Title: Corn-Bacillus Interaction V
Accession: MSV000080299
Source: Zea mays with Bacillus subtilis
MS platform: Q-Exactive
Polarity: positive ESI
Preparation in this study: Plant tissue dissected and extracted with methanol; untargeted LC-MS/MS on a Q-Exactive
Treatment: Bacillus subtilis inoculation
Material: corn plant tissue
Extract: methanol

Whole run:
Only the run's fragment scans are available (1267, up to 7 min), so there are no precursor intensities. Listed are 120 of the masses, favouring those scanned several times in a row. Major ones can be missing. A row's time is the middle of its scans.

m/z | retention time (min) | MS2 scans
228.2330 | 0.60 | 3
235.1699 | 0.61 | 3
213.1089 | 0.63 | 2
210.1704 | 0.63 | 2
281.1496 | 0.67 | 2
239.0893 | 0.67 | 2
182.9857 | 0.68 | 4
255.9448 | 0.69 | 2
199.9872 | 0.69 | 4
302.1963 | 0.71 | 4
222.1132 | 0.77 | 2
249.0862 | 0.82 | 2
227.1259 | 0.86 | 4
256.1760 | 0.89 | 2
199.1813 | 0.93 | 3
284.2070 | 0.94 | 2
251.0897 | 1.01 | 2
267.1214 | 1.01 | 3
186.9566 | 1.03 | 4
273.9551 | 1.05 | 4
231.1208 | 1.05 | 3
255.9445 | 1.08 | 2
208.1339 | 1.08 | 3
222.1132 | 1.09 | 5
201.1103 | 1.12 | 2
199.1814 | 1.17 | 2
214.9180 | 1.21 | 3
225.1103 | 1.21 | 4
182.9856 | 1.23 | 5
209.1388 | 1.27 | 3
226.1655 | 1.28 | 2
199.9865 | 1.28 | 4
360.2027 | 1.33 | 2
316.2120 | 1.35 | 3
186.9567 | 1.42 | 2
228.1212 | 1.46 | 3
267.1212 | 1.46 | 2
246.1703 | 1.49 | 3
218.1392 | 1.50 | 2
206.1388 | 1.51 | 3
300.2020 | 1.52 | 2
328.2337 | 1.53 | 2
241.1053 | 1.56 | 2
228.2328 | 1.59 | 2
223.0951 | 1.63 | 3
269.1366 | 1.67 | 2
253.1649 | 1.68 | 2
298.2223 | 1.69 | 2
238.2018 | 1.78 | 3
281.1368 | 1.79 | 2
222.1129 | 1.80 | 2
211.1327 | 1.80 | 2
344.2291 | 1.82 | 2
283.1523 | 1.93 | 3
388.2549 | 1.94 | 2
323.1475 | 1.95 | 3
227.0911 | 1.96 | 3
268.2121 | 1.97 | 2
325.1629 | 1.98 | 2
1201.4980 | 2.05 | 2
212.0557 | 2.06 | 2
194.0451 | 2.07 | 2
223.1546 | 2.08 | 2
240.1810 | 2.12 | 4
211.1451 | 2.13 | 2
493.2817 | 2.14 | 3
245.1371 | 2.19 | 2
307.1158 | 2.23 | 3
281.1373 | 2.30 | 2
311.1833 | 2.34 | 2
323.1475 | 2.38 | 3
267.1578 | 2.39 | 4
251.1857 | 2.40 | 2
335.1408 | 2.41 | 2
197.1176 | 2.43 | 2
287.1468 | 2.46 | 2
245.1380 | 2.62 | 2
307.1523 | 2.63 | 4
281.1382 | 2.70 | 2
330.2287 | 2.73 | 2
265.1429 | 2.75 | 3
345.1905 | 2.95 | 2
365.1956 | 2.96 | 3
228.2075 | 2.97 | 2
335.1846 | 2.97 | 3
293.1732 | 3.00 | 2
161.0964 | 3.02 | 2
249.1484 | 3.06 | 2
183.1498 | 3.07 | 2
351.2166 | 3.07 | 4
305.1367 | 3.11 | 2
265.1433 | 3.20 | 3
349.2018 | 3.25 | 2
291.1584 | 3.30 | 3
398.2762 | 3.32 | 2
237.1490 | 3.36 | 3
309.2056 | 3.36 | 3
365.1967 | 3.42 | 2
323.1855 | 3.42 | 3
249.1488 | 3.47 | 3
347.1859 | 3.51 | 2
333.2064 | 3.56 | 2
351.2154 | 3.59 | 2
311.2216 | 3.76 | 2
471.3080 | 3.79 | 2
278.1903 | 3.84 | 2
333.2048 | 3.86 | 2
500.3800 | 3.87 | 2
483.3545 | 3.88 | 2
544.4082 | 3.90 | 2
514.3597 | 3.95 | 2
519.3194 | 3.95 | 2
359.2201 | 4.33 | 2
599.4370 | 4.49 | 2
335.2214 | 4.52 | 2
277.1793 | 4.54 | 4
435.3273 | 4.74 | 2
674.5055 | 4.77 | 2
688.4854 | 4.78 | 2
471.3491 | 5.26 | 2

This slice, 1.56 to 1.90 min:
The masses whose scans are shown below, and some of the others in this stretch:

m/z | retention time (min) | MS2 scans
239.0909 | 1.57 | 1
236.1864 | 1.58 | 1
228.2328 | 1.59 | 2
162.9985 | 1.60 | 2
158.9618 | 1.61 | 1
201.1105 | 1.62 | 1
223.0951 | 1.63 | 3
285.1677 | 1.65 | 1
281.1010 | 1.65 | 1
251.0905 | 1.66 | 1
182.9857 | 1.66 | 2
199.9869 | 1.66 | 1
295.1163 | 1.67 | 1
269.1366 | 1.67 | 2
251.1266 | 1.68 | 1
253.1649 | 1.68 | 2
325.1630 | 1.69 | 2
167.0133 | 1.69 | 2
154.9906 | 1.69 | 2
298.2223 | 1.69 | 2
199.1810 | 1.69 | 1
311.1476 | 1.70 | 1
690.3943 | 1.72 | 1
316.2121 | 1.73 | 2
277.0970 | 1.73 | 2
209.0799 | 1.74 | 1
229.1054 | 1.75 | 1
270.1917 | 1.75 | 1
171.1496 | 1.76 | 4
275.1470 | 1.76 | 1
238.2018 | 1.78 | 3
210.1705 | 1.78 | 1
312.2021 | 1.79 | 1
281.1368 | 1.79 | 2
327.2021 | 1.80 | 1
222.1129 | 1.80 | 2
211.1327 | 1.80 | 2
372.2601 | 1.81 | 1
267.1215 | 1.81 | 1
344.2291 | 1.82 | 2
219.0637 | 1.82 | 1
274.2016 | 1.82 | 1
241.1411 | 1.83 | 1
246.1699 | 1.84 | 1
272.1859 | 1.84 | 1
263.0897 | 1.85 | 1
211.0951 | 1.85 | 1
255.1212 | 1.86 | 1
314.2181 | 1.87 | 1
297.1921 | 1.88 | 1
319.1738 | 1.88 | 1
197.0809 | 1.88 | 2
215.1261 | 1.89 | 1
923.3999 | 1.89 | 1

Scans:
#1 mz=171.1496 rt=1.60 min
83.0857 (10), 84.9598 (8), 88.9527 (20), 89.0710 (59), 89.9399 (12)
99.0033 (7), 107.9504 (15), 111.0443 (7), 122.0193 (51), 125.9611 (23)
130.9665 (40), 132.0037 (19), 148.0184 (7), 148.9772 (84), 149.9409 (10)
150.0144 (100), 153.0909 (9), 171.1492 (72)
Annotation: Best ion formula, uncertain: C9H19N2O+. This spectrum alone may not be enough to confirm it. Some main peaks are unassigned, so the spectrum may be mixed.

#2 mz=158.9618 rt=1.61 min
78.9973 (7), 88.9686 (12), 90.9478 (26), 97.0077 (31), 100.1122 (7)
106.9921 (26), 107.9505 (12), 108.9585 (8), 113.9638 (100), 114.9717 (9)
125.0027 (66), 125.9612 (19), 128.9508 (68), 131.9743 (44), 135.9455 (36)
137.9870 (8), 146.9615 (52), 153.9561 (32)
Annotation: Reads as salt cluster ion.

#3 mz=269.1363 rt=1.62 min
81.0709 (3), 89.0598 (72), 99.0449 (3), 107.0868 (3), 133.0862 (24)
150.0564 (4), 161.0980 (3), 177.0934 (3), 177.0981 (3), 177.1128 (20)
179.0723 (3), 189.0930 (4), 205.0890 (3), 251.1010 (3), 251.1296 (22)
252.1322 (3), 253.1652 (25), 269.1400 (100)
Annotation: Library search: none. No confident formula. By mass alone: 133.0862 C6H13O3+, 89.0598 C4H9O2+. Possible markers: 133.0862 (polyethylene glycol unit), 89.0598 (polyethylene glycol unit).

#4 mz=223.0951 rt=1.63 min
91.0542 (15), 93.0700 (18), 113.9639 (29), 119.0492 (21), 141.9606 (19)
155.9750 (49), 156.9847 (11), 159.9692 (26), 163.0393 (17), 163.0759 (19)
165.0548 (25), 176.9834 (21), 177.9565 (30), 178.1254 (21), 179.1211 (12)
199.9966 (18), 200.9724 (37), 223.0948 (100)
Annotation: Ion C10H16NaO4+, likely [M+Na]+ of C10H16O4; structure open. Some main peaks are unassigned, so the spectrum may be mixed.

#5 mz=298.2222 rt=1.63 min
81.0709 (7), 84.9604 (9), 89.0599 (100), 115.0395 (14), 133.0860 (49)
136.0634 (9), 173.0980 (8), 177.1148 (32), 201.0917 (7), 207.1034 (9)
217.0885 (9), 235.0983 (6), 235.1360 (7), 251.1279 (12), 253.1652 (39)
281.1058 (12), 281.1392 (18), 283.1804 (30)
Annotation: Best ion formula, uncertain: C13H32NO6+. This scan alone may not settle the call.
Peak assignments:
  m/z 253.1652 C11H25O6+ (loss of C2H7N)
  m/z 133.0860 C6H13O3+
  m/z 115.0395 C5H7O3+
  m/z 89.0599 C4H9O2+
  m/z 81.0709 C6H9+

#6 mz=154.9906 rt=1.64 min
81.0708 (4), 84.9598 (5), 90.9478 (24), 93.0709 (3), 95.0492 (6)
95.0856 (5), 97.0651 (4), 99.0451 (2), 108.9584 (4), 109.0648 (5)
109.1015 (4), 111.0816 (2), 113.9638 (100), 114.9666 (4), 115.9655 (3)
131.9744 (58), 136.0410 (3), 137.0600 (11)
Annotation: Probably not a sample metabolite as such: iron adduct ion, FeC4H7N2O+.

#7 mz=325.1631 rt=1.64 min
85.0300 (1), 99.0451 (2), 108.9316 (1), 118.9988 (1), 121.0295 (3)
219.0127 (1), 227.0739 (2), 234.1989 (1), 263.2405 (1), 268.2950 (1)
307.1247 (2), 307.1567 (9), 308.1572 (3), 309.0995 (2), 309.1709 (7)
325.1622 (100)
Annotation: Best ion formula, uncertain: C15H26NaO6+. This spectrum alone may not be enough to confirm it.

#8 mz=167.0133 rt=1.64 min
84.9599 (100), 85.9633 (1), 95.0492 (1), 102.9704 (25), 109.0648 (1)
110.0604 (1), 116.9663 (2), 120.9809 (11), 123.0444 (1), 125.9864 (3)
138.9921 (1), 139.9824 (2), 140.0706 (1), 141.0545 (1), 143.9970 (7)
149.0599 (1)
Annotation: Reads as inorganic or metal-containing ion.

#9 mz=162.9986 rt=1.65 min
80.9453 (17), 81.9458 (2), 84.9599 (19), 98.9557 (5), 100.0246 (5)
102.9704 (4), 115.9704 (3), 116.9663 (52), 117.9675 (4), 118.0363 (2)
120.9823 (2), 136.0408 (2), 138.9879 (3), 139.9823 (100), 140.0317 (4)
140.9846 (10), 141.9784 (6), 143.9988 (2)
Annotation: Reads as inorganic or metal-containing ion.

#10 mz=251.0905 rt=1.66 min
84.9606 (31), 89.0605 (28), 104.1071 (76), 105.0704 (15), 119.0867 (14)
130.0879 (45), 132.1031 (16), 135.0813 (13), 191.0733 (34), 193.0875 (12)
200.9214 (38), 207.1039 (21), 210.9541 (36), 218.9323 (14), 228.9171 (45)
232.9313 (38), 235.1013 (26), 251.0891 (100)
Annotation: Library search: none. No confident formula. By mass alone: 135.0813 C9H11O+, 105.0704 C8H9+, 104.1071 C5H14NO+, 89.0605 C4H9O2+. Possible markers: 104.1071 (choline), 89.0605 (polyethylene glycol unit).

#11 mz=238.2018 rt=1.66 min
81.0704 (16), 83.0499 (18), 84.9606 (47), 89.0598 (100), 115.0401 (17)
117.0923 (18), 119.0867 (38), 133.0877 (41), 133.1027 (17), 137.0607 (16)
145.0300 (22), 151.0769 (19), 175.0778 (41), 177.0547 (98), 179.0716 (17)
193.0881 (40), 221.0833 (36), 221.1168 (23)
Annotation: Best ion formula, uncertain: C11H28NO4+. This spectrum alone may not be enough to confirm it. Some main peaks are unassigned, so the spectrum may be mixed.

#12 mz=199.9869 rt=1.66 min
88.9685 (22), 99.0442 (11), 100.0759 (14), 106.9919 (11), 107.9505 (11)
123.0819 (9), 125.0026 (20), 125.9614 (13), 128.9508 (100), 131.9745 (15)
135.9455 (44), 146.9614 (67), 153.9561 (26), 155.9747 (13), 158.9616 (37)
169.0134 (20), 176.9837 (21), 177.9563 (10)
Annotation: Reads as inorganic or metal-containing ion.

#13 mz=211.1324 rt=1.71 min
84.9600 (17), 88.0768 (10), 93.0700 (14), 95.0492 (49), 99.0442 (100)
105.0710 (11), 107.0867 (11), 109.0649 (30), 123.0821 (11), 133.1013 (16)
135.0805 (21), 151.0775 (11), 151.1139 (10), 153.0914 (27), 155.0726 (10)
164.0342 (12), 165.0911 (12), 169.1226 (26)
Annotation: Composition C12H19O3+; not identified further.
Peak assignments:
  m/z 169.1226 C10H17O2+ (loss of C2H2O)
  m/z 165.0911 C10H13O2+ (loss of C2H6O)
  m/z 153.0914 C9H13O2+ (loss of C3H6O)
  m/z 135.0805 C9H11O+ (loss of C3H8O2)
  m/z 133.1013 C10H13+ (loss of C2H6O3)
  m/z 109.0649 C7H9O+ (loss of C5H10O2)
  m/z 99.0442 C5H7O2+ (loss of C7H12O)
  m/z 95.0492 C6H7O+ (loss of C6H12O2)
  m/z 93.0700 C7H9+ (loss of C5H10O3)

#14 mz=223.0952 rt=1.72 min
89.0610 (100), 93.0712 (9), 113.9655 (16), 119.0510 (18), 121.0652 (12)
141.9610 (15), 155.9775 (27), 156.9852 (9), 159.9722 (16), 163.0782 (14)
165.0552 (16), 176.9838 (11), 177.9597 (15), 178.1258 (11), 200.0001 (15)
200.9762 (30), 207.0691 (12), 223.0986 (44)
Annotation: Best ion formula, uncertain: C10H16NaO4+. This scan alone may not settle the call.

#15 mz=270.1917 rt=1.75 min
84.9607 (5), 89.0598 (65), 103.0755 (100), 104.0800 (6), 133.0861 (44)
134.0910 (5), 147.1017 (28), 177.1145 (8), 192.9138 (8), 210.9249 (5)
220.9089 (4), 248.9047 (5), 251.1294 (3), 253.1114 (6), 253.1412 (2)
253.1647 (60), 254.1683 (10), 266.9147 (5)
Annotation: [M+NH4]+ of C11H24O6, probably 2,5,8,11,14-Pentaoxahexadecan-16-ol, COCCOCCOCCOCCOCCO.
Chance of each structure for C11H24O6 [M+NH4]+:
  0.78 2,5,8,11,14-Pentaoxahexadecan-16-ol, COCCOCCOCCOCCOCCO
  0.22 not listed
Peak assignments:
  m/z 253.1647 C11H25O6+ (loss of NH3)
  m/z 147.1017 C7H15O3+ from *CCOCCOCCOC
  m/z 133.0861 C6H13O3+
  m/z 103.0755 C5H11O2+ from *CCOCCOC
  m/z 89.0598 C4H9O2+

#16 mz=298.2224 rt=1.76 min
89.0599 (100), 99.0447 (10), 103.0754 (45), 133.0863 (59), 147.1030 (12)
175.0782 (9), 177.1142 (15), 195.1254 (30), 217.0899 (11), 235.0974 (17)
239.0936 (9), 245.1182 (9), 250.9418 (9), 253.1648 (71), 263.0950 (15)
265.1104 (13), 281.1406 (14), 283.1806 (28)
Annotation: Best ion formula, uncertain: C13H32NO6+. This scan alone may not settle the call.
Peak assignments:
  m/z 253.1648 C11H25O6+ (loss of C2H7N)
  m/z 133.0863 C6H13O3+
  m/z 103.0754 C5H11O2+
  m/z 99.0447 C5H7O2+
  m/z 89.0599 C4H9O2+

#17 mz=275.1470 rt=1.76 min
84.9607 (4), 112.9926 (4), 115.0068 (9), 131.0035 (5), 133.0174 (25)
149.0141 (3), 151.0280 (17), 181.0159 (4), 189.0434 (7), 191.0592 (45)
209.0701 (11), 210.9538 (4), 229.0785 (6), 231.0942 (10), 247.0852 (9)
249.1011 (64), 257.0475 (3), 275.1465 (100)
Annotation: Elutes with scan 15, and the two masses fit one molecule, C11H24O6, as [M+NH4]+ there and [M+Na]+ here. The ion is then C11H24NaO6+.

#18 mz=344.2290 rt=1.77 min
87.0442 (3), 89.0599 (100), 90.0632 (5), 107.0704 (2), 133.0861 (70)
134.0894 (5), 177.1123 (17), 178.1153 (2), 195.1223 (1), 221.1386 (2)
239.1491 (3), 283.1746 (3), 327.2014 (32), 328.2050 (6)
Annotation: [M+NH4]+ of C14H30O8: heptaethylene glycol, OCCOCCOCCOCCOCCOCCOCCO. Class: Organooxygen compounds.
Chance of each structure for C14H30O8 [M+NH4]+:
  0.96 heptaethylene glycol, OCCOCCOCCOCCOCCOCCOCCO
  0.04 not listed
Peak assignments:
  m/z 327.2014 C14H31O8+ (loss of NH3)
  m/z 177.1123 C8H17O4+ from *CCOCCOCCOCCO
  m/z 133.0861 C6H13O3+ from *CCOCCOCCO
  m/z 89.0599 C4H9O2+ from *CCOCCO

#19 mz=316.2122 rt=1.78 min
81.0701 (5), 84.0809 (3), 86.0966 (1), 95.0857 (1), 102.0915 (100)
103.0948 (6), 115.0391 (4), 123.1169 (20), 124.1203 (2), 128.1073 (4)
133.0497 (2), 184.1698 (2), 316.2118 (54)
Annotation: Ion C16H30NO5+, likely [M+H]+ of C16H29NO5; structure open.
Chance of each structure for C16H29NO5 [M+H]+:
  0.11 COC(=O)CCC(=O)OCCN1C(C)(C)CC(O)CC1(C)C
  0.03 CC1(C)CC(OC(=O)CCCC(=O)O)CC(C)(C)N1CCO (in silico)
  0.03 COC(=O)CCC(=O)OC1CC(C)(C)N(CCO)C(C)(C)C1 (in silico)
  0.83 not listed
Peak assignments:
  m/z 316.2118 C16H30NO5+ (precursor)
  m/z 128.1073 C7H14NO+ (loss of C9H16O4)
  m/z 123.1169 C9H15+ (loss of C7H15NO5)
  m/z 102.0915 C5H12NO+
  m/z 81.0701 C6H9+

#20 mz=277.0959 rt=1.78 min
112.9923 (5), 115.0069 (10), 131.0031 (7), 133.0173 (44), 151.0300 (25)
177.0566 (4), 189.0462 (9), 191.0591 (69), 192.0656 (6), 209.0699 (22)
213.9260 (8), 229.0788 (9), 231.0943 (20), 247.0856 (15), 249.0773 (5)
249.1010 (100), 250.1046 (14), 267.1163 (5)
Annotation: Probably not a sample metabolite as such: calcium adduct ion, CaC11H20NO3Na+.

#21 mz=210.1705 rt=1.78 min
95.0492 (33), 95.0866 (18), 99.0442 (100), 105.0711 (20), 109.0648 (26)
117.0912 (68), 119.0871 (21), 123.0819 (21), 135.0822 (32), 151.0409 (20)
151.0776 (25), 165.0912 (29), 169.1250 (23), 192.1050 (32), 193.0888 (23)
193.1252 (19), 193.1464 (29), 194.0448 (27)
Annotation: Best ion formula, uncertain: C9H24NO4+. Another ion of the same compound would help confirm this. Some main peaks are unassigned, so the spectrum may be mixed.

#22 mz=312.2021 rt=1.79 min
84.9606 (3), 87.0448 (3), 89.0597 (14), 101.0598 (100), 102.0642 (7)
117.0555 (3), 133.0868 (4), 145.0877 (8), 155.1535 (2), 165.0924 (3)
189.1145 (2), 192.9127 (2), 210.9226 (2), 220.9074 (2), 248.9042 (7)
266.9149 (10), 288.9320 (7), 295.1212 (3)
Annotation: Best ion formula, uncertain: C13H30NO7+. This spectrum alone may not be enough to confirm it.
Peak assignments:
  m/z 101.0598 C5H9O2+
  m/z 89.0597 C4H9O2+

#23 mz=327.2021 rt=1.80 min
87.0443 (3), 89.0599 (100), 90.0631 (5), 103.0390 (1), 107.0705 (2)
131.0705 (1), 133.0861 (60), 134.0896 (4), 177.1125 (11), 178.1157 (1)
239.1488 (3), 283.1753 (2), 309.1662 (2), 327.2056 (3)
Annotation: Elutes with scan 18, and together they fit one molecule, C14H30O8, as [M+NH4]+ there and [M+H]+ here. [M+H]+ of C14H30O8: heptaethylene glycol, OCCOCCOCCOCCOCCOCCOCCO.
Chance of each structure for C14H30O8 [M+H]+:
  0.96 heptaethylene glycol, OCCOCCOCCOCCOCCOCCOCCO
  0.04 not listed
Peak assignments:
  m/z 177.1125 C8H17O4+ from *CCOCCOCCOCCO
  m/z 133.0861 C6H13O3+ from *CCOCCOCCO
  m/z 89.0599 C4H9O2+ from *CCOCCO

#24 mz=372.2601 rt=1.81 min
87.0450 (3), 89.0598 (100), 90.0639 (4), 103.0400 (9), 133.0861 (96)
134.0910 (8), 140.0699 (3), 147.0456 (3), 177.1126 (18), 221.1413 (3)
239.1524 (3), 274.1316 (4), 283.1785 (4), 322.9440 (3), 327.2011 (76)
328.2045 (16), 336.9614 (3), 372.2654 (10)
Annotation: Ion C16H38NO8+, likely [M+NH4]+ of C16H34O8; structure open.
Peak assignments:
  m/z 327.2011 C14H31O8+ (loss of C2H7N)
  m/z 177.1126 C8H17O4+
  m/z 133.0861 C6H13O3+
  m/z 103.0400 C4H7O3+
  m/z 89.0598 C4H9O2+

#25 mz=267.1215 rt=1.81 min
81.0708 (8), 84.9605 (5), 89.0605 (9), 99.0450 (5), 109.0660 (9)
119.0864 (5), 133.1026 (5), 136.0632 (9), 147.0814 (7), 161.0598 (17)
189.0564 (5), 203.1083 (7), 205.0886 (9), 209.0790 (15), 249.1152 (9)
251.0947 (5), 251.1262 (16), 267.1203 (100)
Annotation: Best ion formula, uncertain: C12H20NaO5+. Another ion of the same compound would help confirm this.

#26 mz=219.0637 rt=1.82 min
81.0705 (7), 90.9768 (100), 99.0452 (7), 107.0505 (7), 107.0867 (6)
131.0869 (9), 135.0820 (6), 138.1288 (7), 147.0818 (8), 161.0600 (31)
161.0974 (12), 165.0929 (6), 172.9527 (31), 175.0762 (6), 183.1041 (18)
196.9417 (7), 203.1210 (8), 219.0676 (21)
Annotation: Composition C10H12NaO4+; not identified further. Another ion of the same compound would help confirm this. Some main peaks are unassigned, so the spectrum may be mixed.

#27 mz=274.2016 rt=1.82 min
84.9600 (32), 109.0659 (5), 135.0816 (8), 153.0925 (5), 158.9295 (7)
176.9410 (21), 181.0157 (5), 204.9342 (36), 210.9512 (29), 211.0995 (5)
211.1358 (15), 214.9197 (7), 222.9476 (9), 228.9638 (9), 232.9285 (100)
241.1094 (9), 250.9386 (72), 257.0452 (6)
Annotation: Reads as inorganic or metal-containing ion.

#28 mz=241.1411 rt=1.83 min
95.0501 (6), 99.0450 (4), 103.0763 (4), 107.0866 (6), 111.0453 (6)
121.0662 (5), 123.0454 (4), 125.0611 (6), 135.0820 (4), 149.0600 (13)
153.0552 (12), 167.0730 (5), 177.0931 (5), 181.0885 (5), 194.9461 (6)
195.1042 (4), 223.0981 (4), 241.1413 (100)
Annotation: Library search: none. No confident formula.

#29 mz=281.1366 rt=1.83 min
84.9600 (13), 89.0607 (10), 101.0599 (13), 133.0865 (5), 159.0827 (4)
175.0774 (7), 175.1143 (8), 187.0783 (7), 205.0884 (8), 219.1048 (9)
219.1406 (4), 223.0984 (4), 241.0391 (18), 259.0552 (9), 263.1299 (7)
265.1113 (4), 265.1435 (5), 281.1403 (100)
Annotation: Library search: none. No confident formula. By mass alone: 133.0865 C6H13O3+, 101.0599 C5H9O2+. Possible markers: 133.0865 (polyethylene glycol unit).

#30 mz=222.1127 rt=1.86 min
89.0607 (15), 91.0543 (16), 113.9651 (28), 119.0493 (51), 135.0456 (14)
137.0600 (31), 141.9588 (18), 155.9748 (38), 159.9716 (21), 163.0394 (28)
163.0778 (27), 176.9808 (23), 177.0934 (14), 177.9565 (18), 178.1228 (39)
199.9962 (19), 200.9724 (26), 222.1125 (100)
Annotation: Composition C12H16NO3+; not identified further.

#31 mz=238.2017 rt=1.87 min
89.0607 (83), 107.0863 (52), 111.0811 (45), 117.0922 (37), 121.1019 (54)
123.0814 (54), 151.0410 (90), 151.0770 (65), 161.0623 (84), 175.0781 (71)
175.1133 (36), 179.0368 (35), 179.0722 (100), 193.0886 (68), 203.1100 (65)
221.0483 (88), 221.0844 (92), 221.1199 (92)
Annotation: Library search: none. No confident formula.

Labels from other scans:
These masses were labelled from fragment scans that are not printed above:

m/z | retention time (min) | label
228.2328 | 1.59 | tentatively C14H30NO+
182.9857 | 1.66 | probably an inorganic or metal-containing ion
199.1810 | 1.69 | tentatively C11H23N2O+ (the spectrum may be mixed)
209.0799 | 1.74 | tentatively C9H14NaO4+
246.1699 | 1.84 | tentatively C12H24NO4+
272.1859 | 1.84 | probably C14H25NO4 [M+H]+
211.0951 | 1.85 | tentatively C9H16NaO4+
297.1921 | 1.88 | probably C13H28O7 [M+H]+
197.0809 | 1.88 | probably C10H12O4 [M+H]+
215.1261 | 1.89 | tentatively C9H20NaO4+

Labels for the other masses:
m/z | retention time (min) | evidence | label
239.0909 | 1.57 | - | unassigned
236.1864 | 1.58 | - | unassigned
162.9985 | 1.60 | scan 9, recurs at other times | probably an inorganic or metal-containing ion (perhaps background, or a peak's tail)
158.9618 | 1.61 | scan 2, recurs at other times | probably a salt cluster ion (perhaps background, or a peak's tail)
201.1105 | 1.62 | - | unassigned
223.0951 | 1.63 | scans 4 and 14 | probably C10H16O4 [M+Na]+ (the spectrum may be mixed)
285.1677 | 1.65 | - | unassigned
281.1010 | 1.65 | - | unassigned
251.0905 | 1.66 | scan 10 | unassigned
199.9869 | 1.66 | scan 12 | probably an inorganic or metal-containing ion
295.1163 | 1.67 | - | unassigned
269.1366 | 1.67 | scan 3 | unassigned
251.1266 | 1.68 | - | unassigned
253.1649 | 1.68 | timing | probably [M+H]+ of the molecule that gives 270.1917 (likely 2,5,8,11,14-Pentaoxahexadecan-16-ol), usually a lab contaminant
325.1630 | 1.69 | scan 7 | tentatively C15H26NaO6+
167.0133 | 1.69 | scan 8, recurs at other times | probably an inorganic or metal-containing ion (perhaps background, or a peak's tail)
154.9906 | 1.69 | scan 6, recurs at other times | probably an iron adduct ion (perhaps background, or a peak's tail)
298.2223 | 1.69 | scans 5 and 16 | tentatively C13H32NO6+
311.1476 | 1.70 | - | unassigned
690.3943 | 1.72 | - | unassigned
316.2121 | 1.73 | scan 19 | probably C16H29NO5 [M+H]+
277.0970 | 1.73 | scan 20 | probably a calcium adduct ion
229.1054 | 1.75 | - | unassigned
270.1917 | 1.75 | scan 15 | likely 2,5,8,11,14-Pentaoxahexadecan-16-ol, C11H24O6 [M+NH4]+, usually a lab contaminant
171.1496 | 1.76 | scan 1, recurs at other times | tentatively C9H19N2O+ (the spectrum may be mixed) (perhaps background, or a peak's tail)
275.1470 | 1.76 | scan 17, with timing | probably [M+Na]+ of the molecule that gives 270.1917 (likely 2,5,8,11,14-Pentaoxahexadecan-16-ol), usually a lab contaminant
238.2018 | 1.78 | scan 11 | tentatively C11H28NO4+ (the spectrum may be mixed)
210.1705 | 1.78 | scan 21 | tentatively C9H24NO4+ (the spectrum may be mixed)
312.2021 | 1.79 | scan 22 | tentatively C13H30NO7+
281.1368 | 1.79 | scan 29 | unassigned
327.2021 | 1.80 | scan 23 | heptaethylene glycol, C14H30O8 [M+H]+, usually a lab contaminant
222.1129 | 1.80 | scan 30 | probably C12H16NO3+
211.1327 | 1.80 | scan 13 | C12H19O3+
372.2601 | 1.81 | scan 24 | probably C16H34O8 [M+NH4]+
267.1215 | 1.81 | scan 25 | tentatively C12H20NaO5+
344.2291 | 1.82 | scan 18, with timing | probably [M+NH4]+ of the molecule that gives 327.2021 (heptaethylene glycol), usually a lab contaminant
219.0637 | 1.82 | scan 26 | probably C10H12NaO4+ (the spectrum may be mixed)
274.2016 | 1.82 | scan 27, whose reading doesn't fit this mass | unassigned
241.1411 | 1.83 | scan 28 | unassigned
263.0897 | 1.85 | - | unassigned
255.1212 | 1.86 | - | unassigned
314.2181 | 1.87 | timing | probably [M+NH4]+ of the molecule that gives 297.1921 (C13H28O7)
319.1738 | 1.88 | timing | probably [M+Na]+ of the molecule that gives 297.1921 (C13H28O7)
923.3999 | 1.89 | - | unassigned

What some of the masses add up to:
- At 1.75 min, 3 masses probably come from one molecule, likely 2,5,8,11,14-Pentaoxahexadecan-16-ol (C11H24O6), usually a lab contaminant: 270.1917 [M+NH4]+, 253.1649 [M+H]+ and 275.1470 [M+Na]+.
- At 1.80 min, 2 masses probably come from one molecule, heptaethylene glycol (C14H30O8), usually a lab contaminant: 327.2021 [M+H]+ and 344.2291 [M+NH4]+.
- At 1.88 min, 3 masses probably come from one molecule, C13H28O7: 297.1921 [M+H]+, 319.1738 [M+Na]+ and 314.2181 [M+NH4]+.